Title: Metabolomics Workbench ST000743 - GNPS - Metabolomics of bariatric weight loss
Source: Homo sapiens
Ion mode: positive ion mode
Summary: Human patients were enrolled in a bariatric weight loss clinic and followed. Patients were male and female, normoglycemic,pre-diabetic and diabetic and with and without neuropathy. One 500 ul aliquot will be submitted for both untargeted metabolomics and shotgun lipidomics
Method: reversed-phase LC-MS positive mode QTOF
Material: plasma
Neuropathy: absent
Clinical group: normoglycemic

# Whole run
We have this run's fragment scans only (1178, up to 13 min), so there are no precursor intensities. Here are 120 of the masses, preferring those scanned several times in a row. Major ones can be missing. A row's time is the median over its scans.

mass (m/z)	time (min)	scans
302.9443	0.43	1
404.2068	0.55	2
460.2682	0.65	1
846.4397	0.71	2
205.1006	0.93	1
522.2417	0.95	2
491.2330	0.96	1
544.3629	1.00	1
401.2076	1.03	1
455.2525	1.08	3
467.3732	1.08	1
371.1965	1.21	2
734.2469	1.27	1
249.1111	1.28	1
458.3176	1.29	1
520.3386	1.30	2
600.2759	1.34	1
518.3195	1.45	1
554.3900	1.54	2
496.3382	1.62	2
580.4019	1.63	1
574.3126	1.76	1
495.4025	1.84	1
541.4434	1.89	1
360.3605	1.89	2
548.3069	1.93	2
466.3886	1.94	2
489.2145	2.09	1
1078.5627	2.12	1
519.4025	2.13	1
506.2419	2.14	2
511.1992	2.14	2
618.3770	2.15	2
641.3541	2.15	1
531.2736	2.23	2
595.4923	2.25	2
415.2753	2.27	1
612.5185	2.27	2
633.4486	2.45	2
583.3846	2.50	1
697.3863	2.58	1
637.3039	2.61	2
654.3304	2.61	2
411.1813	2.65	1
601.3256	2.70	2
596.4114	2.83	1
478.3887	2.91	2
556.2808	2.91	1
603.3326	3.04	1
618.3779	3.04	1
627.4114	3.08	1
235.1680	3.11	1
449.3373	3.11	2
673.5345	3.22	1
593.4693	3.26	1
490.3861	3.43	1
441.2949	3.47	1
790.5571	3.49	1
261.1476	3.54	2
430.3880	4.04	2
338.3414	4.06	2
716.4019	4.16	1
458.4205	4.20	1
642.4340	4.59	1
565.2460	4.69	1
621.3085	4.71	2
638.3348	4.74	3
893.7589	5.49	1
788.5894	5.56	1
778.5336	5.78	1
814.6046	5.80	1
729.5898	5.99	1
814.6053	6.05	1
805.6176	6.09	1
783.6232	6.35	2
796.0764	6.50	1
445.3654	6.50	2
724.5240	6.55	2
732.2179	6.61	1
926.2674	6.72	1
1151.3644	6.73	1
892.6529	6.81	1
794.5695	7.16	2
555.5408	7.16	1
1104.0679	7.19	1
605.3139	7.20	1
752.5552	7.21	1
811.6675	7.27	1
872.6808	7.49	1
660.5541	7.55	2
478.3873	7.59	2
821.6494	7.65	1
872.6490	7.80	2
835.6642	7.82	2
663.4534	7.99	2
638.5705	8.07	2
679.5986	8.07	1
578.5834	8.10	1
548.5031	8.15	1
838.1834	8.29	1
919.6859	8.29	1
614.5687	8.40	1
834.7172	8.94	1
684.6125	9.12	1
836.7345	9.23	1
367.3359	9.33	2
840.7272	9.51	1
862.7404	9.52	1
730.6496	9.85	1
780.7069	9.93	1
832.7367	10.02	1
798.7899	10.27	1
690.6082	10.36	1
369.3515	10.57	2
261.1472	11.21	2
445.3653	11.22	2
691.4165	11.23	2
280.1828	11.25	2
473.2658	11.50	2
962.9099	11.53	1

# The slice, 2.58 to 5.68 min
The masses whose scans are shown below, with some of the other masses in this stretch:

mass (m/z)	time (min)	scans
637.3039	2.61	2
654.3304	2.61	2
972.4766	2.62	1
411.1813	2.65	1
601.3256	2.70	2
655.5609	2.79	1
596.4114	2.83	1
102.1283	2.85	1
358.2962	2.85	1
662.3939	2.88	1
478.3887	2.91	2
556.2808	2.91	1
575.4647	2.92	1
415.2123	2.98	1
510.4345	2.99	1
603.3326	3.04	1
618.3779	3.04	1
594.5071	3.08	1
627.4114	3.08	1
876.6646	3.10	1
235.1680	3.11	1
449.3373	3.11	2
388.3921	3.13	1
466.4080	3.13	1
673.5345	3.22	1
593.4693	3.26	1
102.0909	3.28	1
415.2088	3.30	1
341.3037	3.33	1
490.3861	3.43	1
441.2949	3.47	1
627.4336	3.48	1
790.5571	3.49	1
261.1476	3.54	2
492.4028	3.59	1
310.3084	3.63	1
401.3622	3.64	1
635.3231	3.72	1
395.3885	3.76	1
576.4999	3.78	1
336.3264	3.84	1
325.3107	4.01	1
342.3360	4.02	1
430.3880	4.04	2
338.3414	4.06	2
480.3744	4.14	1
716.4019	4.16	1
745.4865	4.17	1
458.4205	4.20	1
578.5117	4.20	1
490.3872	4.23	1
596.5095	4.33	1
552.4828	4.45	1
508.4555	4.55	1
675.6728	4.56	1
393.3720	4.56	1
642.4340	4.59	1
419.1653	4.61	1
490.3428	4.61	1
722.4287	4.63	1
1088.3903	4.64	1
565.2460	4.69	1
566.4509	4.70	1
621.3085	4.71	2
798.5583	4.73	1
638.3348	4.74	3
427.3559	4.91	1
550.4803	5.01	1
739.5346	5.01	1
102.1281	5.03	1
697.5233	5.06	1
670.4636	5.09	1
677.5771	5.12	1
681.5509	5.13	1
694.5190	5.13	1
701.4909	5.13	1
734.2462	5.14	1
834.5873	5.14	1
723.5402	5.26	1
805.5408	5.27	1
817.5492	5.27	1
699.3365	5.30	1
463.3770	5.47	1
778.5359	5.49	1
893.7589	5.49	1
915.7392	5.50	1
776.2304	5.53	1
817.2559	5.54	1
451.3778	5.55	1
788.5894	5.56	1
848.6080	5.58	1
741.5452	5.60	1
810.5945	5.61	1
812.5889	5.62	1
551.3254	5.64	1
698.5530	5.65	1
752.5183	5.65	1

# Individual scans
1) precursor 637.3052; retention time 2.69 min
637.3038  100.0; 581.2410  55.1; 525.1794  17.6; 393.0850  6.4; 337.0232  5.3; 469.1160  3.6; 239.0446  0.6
Tentative composition C33H51O8P2+. This ion alone may not settle the call.
Peaks: 337.0232: C11H15O8P2+; 393.0850: C15H23O8P2+; 469.1160: C21H27O8P2+ (loss of C12H24); 525.1794: C25H35O8P2+ (loss of C8H16); 581.2410: C29H43O8P2+ (loss of C4H8); 637.3038: precursor

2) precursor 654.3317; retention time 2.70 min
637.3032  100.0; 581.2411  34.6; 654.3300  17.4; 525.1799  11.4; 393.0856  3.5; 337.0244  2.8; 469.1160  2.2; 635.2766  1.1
[M+NH4]+ of C33H50O8P2; best candidate, uncertain: CC(C)(C)c1ccc(OP2(=O)OCC3(CO2)COP(=O)(Oc2ccc(C(C)(C)C)cc2C(C)(C)C)OC3)c(C(C)(C)C)c1.
Peaks: 525.1799: C25H35O8P2+ (loss of C8H19N); 581.2411: C29H43O8P2+ (loss of C4H11N); 637.3032: C33H51O8P2+ (loss of NH3); 654.3300: precursor
Structure candidates for C33H50O8P2 [M+NH4]+, most likely first: 0.63 CC(C)(C)c1ccc(OP2(=O)OCC3(CO2)COP(=O)(Oc2ccc(C(C)(C)C)cc2C(C)(C)C)OC3)c(C(C)(C)C)c1; 0.37 not listed

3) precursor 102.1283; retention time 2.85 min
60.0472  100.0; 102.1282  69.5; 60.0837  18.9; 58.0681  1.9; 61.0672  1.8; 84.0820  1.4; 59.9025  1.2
Tentative composition C6H16N+.

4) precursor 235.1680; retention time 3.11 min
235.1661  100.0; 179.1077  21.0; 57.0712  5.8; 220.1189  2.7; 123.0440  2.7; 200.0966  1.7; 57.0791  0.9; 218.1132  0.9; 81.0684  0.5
Formula candidates: C15H23O2+ 0.37.

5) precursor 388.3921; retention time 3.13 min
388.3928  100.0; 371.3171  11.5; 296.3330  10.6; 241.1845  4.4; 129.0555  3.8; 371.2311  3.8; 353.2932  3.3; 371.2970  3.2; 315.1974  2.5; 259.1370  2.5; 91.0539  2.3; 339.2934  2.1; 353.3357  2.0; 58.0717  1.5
Composition C27H50N+; not identified further.

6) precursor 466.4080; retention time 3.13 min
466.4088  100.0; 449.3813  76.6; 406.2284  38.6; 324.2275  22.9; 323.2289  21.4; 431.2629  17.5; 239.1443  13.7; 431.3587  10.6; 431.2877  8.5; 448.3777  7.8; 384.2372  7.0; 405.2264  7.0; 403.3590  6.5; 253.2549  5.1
Tentatively CCCCCCCCCCCCCCCOCCOCCOCCOCCOCCO or a related isomer (C25H52O6, [M+NH4]+).

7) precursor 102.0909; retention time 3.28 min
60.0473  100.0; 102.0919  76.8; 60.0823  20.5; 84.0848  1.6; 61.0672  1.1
Tentative composition C5H12NO+.

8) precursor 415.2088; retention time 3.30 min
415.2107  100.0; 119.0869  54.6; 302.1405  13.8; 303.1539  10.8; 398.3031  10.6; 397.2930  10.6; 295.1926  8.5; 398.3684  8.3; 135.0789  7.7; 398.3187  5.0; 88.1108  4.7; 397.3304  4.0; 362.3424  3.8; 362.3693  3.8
Composition C22H32NaO6+; not identified further.

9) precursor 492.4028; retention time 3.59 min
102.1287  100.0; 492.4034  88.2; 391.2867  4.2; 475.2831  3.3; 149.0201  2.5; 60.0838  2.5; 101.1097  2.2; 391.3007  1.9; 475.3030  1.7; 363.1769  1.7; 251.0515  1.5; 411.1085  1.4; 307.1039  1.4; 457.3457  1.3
Formula candidates: C30H54NO4+ 0.52. The first would be C30H53NO4 as [M+H]+. Assuming C30H54NO4+: assigned ions: 391.2867 C24H39O4+, 102.1287 C6H16N+.

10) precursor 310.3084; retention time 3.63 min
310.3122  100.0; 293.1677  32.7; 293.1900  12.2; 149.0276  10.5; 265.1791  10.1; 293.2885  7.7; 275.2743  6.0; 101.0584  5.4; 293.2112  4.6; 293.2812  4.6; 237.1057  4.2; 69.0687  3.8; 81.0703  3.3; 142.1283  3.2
By mass alone: 81.0703 C6H9+.

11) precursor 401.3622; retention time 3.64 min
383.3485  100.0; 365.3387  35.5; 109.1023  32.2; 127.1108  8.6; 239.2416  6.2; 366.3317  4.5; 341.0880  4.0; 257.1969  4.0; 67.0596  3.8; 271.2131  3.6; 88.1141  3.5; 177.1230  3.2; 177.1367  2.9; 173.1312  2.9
Tentative composition C24H49O4+. This ion alone may not settle the call.

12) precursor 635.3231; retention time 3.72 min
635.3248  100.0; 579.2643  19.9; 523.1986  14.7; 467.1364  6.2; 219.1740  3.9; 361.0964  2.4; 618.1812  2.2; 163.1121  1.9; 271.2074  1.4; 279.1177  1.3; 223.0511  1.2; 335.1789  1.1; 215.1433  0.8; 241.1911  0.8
Losses from the precursor: C4H8 to 579.2643. By mass alone: 163.1121 C11H15O+.

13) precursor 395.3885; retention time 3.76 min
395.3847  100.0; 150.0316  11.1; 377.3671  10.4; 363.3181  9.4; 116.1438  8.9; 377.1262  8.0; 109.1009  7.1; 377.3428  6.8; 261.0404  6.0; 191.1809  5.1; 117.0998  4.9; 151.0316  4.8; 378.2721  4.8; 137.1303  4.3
By mass alone: 116.1438 C7H18N+, 109.1009 C8H13+.

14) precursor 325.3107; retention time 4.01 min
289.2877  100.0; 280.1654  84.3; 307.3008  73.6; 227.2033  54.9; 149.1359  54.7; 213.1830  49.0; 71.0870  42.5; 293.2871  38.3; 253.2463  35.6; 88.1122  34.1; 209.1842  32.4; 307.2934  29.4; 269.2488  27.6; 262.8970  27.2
Tentative composition C21H41O2+.

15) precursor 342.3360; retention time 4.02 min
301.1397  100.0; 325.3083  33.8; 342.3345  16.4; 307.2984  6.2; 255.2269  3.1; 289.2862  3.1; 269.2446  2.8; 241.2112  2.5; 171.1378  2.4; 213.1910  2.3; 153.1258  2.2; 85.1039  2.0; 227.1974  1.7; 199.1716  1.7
Tentative composition C21H44NO2+. The call may need more than this one scan. Much of the strong signal is not assigned to this ion.

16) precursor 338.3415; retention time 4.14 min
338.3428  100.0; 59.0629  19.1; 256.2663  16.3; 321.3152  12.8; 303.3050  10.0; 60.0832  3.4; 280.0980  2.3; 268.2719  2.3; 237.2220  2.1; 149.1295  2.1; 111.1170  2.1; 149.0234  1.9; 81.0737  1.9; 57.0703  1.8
Composition C22H44NO+; not identified further.

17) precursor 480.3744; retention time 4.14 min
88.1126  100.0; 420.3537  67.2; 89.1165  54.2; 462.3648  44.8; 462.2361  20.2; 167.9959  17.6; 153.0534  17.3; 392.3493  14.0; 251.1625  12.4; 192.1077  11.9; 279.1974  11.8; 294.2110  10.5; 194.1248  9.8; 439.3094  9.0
Losses from the precursor: H2O to 462.3648, C2H4O2 to 420.3537. By mass alone: 88.1126 C5H14N+.

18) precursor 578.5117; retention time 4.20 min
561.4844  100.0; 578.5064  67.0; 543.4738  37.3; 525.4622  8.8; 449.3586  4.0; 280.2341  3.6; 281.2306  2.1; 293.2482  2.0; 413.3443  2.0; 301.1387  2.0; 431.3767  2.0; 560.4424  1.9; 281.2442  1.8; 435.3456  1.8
Losses from the precursor: NH3 to 561.4844, H2O + NH3 to 543.4738.

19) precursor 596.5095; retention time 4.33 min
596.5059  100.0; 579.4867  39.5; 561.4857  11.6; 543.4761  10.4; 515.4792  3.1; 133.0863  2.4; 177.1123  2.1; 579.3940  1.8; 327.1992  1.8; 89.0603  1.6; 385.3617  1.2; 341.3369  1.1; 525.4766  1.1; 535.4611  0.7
Losses from the precursor: NH3 to 579.4867. By mass alone: 133.0863 C6H13O3+.

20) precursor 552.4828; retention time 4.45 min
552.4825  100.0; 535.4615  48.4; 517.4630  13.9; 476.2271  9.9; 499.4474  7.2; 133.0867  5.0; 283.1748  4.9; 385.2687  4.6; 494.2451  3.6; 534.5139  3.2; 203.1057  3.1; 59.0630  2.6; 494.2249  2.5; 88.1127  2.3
Tentative composition C30H66NO7+.

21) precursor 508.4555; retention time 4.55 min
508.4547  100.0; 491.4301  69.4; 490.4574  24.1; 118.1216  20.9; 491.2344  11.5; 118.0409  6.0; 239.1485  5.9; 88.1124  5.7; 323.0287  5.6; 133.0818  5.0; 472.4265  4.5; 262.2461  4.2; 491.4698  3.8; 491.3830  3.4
C28H62NO6+; most likely C28H58O6 as [M+NH4]+. No structure assigned. This scan alone may not settle the call.
Peaks: 239.1485: C10H23O6+; 491.4301: C28H59O6+ (loss of NH3); 508.4547: precursor
Structure candidates for C28H58O6 [M+NH4]+, most likely first: 0.44 2-[2-[2-[2-(2-octadecoxyethoxy)ethoxy]ethoxy]ethoxy]ethanol, CCCCCCCCCCCCCCCCCCOCCOCCOCCOCCOCCO; 0.56 not listed

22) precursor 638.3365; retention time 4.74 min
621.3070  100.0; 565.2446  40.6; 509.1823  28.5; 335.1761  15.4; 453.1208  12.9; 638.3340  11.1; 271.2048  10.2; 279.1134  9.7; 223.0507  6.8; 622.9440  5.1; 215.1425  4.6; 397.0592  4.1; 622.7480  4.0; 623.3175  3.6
Tentative composition C33H54NO7P2+. This ion alone may not settle the call.

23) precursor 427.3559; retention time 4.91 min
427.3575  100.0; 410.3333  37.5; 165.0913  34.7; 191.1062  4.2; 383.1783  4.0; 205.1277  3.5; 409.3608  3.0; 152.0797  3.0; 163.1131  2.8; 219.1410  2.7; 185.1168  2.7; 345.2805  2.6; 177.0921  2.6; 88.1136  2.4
Tentative composition C29H47O2+. This ion alone may not settle the call.

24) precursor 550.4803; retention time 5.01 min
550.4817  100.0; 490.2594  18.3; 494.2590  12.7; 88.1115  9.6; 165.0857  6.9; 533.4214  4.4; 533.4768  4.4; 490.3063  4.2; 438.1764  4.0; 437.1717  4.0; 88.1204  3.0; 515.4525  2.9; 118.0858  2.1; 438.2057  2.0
By mass alone: 118.0858 C5H12NO2+, 88.1115 C5H14N+.

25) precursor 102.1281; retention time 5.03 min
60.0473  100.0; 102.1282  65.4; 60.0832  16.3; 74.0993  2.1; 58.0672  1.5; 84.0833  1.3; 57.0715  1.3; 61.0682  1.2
Tentative composition C6H16N+.

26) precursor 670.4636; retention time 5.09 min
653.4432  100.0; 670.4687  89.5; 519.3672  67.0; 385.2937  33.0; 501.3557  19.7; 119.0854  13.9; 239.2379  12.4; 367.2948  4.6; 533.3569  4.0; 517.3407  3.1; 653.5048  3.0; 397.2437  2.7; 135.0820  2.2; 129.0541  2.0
Tentative composition C40H64NO7+.
Peaks: 119.0854: C9H11+; 239.2379: C16H31O+; 385.2937: C22H41O5+; 501.3557: C31H49O5+ (loss of C9H15NO2); 519.3672: C31H51O6+ (loss of C9H13NO); 653.4432: C40H61O7+ (loss of NH3); 670.4687: precursor

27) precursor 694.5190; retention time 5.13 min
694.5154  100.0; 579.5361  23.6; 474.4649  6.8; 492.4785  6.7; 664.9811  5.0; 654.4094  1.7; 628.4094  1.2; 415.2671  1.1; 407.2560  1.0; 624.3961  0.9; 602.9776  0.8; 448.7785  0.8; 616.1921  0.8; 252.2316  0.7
Formula candidates: C38H73NNaO8+ 0.20.

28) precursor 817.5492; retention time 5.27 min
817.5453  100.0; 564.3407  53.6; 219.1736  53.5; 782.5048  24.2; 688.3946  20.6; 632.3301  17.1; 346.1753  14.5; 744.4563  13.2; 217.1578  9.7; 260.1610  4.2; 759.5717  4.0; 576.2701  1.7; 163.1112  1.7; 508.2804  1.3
C48H73N4O7+; most likely C48H69N3O7 as [M+NH4]+. No structure assigned. Likely class: Benzene and substituted derivatives.
Peaks: 217.1578: C15H21O+; 219.1736: C15H23O+; 260.1610: C11H22N3O4+; 346.1753: C18H24N3O4+; 564.3407: C33H46N3O5+; 632.3301: C36H46N3O7+ (loss of C12H27N); 688.3946: C40H54N3O7+ (loss of C8H19N); 744.4563: C44H62N3O7+ (loss of C4H11N); 817.5453: precursor
Structure candidates for C48H69N3O7 [M+NH4]+, most likely first: 0.12 CC(C)(C)c1cc(Cn2c(=O)n(Cc3cc(C(C)(C)C)c(O)c(C(C)(C)C)c3)c(=O)n(C(O)c3cc(C(C)(C)C)c(O)c(C(C)(C)C)c3)c2=O)cc(C(C)(C)C)c1O (in silico); 0.04 CC(C)(C)c1cc(Cn2c(=O)n(Cc3cc(C(C)(C)C)c(O)c(C(C)(C)C)c3)c(=O)n(Cc3cc(C(C)(C)C)c(O)c(C(C)(C)CO)c3)c2=O)cc(C(C)(C)C)c1O (in silico); 0.84 not listed

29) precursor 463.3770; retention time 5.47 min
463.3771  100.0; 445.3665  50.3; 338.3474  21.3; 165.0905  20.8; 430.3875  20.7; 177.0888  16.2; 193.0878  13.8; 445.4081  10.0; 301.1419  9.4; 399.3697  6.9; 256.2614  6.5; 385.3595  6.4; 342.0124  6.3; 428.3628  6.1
Tentative composition C29H51O4+.

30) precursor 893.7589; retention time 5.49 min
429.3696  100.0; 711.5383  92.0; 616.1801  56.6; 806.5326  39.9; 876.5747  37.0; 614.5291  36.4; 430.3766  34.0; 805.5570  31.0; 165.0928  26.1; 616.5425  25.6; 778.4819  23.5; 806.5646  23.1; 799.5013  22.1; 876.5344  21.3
Tentative composition C58H101O6+. This ion alone may not settle the call.

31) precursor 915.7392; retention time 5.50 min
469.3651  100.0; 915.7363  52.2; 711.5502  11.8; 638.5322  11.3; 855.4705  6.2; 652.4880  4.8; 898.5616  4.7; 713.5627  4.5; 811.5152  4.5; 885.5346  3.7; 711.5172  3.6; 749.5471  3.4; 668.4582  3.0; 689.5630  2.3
Tentative composition C58H100NaO6+. This scan alone may not settle the call.
Peaks: 469.3651: C29H50NaO3+; 711.5502: C43H76NaO6+; 915.7363: precursor

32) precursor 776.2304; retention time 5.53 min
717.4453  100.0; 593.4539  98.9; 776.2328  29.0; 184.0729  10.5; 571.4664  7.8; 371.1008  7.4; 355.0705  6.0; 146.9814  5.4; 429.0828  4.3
Reads as siloxane background ion. This scan alone may not settle the call.

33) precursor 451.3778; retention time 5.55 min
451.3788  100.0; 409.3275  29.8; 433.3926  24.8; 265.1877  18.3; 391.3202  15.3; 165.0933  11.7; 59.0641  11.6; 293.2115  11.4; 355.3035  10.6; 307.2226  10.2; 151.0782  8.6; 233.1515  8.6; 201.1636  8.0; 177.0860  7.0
Tentative composition C28H51O4+.

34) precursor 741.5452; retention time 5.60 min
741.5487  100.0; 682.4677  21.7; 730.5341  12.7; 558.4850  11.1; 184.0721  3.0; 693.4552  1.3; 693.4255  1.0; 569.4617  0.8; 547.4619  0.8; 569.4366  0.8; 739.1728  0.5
Tentative composition C39H79N2NaO7P+. This scan alone may not settle the call.

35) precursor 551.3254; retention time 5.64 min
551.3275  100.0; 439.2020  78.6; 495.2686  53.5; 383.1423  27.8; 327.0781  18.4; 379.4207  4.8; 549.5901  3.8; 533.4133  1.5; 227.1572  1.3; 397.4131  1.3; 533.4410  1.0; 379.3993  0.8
[M+H]+ of C34H47O4P; best candidate, uncertain: bis(2,4-ditert-butylphenyl) phenyl phosphate, CC(C)(C)c1ccc(OP(=O)(Oc2ccccc2)Oc2ccc(C(C)(C)C)cc2C(C)(C)C)c(C(C)(C)C)c1. Likely class: Organic phosphoric acids and derivatives.
Peaks: 327.0781: C18H16O4P+; 383.1423: C22H24O4P+ (loss of C12H24); 439.2020: C26H32O4P+ (loss of C8H16); 495.2686: C30H40O4P+ (loss of C4H8); 551.3275: precursor
Structure candidates for C34H47O4P [M+H]+, most likely first: 0.55 bis(2,4-ditert-butylphenyl) phenyl phosphate, CC(C)(C)c1ccc(OP(=O)(Oc2ccccc2)Oc2ccc(C(C)(C)C)cc2C(C)(C)C)c(C(C)(C)C)c1; 0.45 not listed

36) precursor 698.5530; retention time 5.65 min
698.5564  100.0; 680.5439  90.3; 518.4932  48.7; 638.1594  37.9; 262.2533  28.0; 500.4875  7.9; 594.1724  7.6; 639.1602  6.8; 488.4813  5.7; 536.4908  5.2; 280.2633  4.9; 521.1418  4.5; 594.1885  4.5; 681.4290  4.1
Losses from the precursor: H2O to 680.5439, C6H12O6 to 518.4932.

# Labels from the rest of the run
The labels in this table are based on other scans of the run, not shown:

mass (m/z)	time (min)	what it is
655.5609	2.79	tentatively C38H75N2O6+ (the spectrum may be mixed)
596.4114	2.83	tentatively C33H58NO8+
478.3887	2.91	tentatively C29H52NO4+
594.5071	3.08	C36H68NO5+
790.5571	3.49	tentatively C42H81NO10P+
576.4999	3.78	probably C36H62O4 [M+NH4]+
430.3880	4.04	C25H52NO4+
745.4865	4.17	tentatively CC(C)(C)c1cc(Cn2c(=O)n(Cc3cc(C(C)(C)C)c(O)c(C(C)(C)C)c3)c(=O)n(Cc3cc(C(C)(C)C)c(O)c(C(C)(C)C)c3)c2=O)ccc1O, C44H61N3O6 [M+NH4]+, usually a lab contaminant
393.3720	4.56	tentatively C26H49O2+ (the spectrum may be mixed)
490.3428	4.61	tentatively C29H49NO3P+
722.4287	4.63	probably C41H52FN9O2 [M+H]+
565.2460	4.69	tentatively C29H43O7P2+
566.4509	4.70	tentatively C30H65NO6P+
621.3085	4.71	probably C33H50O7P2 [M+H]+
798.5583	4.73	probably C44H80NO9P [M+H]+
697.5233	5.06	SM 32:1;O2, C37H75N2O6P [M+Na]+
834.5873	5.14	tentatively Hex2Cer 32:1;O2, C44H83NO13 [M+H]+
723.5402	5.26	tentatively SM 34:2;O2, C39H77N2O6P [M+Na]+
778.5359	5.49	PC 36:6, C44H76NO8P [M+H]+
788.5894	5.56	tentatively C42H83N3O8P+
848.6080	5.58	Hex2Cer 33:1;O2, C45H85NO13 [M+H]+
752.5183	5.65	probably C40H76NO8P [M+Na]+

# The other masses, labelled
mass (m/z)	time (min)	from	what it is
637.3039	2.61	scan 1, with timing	probably [M+H]+ of the molecule that gives 654.3304 (C33H50O8P2), usually a lab contaminant
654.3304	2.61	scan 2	tentatively CC(C)(C)c1ccc(OP2(=O)OCC3(CO2)COP(=O)(Oc2ccc(C(C)(C)C)cc2C(C)(C)C)OC3)c(C(C)(C)C)c1, C33H50O8P2 [M+NH4]+, usually a lab contaminant
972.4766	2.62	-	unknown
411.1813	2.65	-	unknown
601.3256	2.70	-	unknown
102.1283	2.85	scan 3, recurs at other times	tentatively C6H16N+ (perhaps background, or a peak's tail)
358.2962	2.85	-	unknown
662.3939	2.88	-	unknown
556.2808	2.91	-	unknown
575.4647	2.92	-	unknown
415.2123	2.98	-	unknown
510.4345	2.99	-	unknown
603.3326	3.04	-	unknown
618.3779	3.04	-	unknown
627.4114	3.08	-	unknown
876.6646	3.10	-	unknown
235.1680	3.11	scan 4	unknown
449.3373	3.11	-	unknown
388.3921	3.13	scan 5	probably C27H50N+
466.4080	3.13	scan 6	tentatively CCCCCCCCCCCCCCCOCCOCCOCCOCCOCCO or an isomer, C25H52O6 [M+NH4]+, usually a lab contaminant
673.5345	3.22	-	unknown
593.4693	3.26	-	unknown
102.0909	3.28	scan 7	tentatively C5H12NO+
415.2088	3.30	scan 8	probably C22H32NaO6+
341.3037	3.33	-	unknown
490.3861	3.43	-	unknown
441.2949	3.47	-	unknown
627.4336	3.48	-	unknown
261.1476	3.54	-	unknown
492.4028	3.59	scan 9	unknown
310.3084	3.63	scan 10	unknown
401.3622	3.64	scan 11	tentatively C24H49O4+
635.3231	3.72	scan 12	unknown
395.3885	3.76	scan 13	unknown
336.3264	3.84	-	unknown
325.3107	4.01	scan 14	tentatively C21H41O2+
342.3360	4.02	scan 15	tentatively C21H44NO2+ (the spectrum may be mixed)
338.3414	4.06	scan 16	probably C22H44NO+
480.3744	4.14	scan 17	unknown
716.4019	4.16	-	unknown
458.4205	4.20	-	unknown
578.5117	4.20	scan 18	unknown
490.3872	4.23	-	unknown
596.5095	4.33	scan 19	unknown
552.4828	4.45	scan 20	tentatively C30H66NO7+
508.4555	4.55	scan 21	probably C28H58O6 [M+NH4]+
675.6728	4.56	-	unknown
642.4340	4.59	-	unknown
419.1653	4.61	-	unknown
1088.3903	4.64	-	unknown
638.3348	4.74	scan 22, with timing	probably [M+NH4]+ of the molecule that gives 621.3085 (C33H50O7P2)
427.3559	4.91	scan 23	tentatively C29H47O2+
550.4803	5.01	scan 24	unknown
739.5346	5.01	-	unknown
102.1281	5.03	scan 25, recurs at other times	tentatively C6H16N+ (perhaps background, or a peak's tail)
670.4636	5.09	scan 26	tentatively C40H64NO7+
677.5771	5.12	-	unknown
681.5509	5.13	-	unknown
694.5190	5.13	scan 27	unknown
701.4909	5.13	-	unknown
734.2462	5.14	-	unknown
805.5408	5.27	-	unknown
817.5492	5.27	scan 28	probably C48H69N3O7 [M+NH4]+
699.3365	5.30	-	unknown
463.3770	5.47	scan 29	tentatively C29H51O4+
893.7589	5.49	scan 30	tentatively C58H101O6+
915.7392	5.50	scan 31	tentatively C58H100NaO6+
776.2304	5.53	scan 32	probably a siloxane background ion
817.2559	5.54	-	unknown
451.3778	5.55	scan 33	tentatively C28H51O4+
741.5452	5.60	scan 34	tentatively C39H79N2NaO7P+
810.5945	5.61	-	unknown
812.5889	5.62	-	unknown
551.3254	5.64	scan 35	tentatively bis(2,4-ditert-butylphenyl) phenyl phosphate, C34H47O4P [M+H]+, usually a lab contaminant
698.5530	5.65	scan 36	unknown

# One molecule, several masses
- At 2.61 min, 2 masses probably come from one molecule, tentatively CC(C)(C)c1ccc(OP2(=O)OCC3(CO2)COP(=O)(Oc2ccc(C(C)(C)C)cc2C(C)(C)C)OC3)c(C(C)(C)C)c1 (C33H50O8P2), usually a lab contaminant: 654.3304 [M+NH4]+ and 637.3039 [M+H]+.
- At 4.71 min, 2 masses probably come from one molecule, C33H50O7P2: 621.3085 [M+H]+ and 638.3348 [M+NH4]+.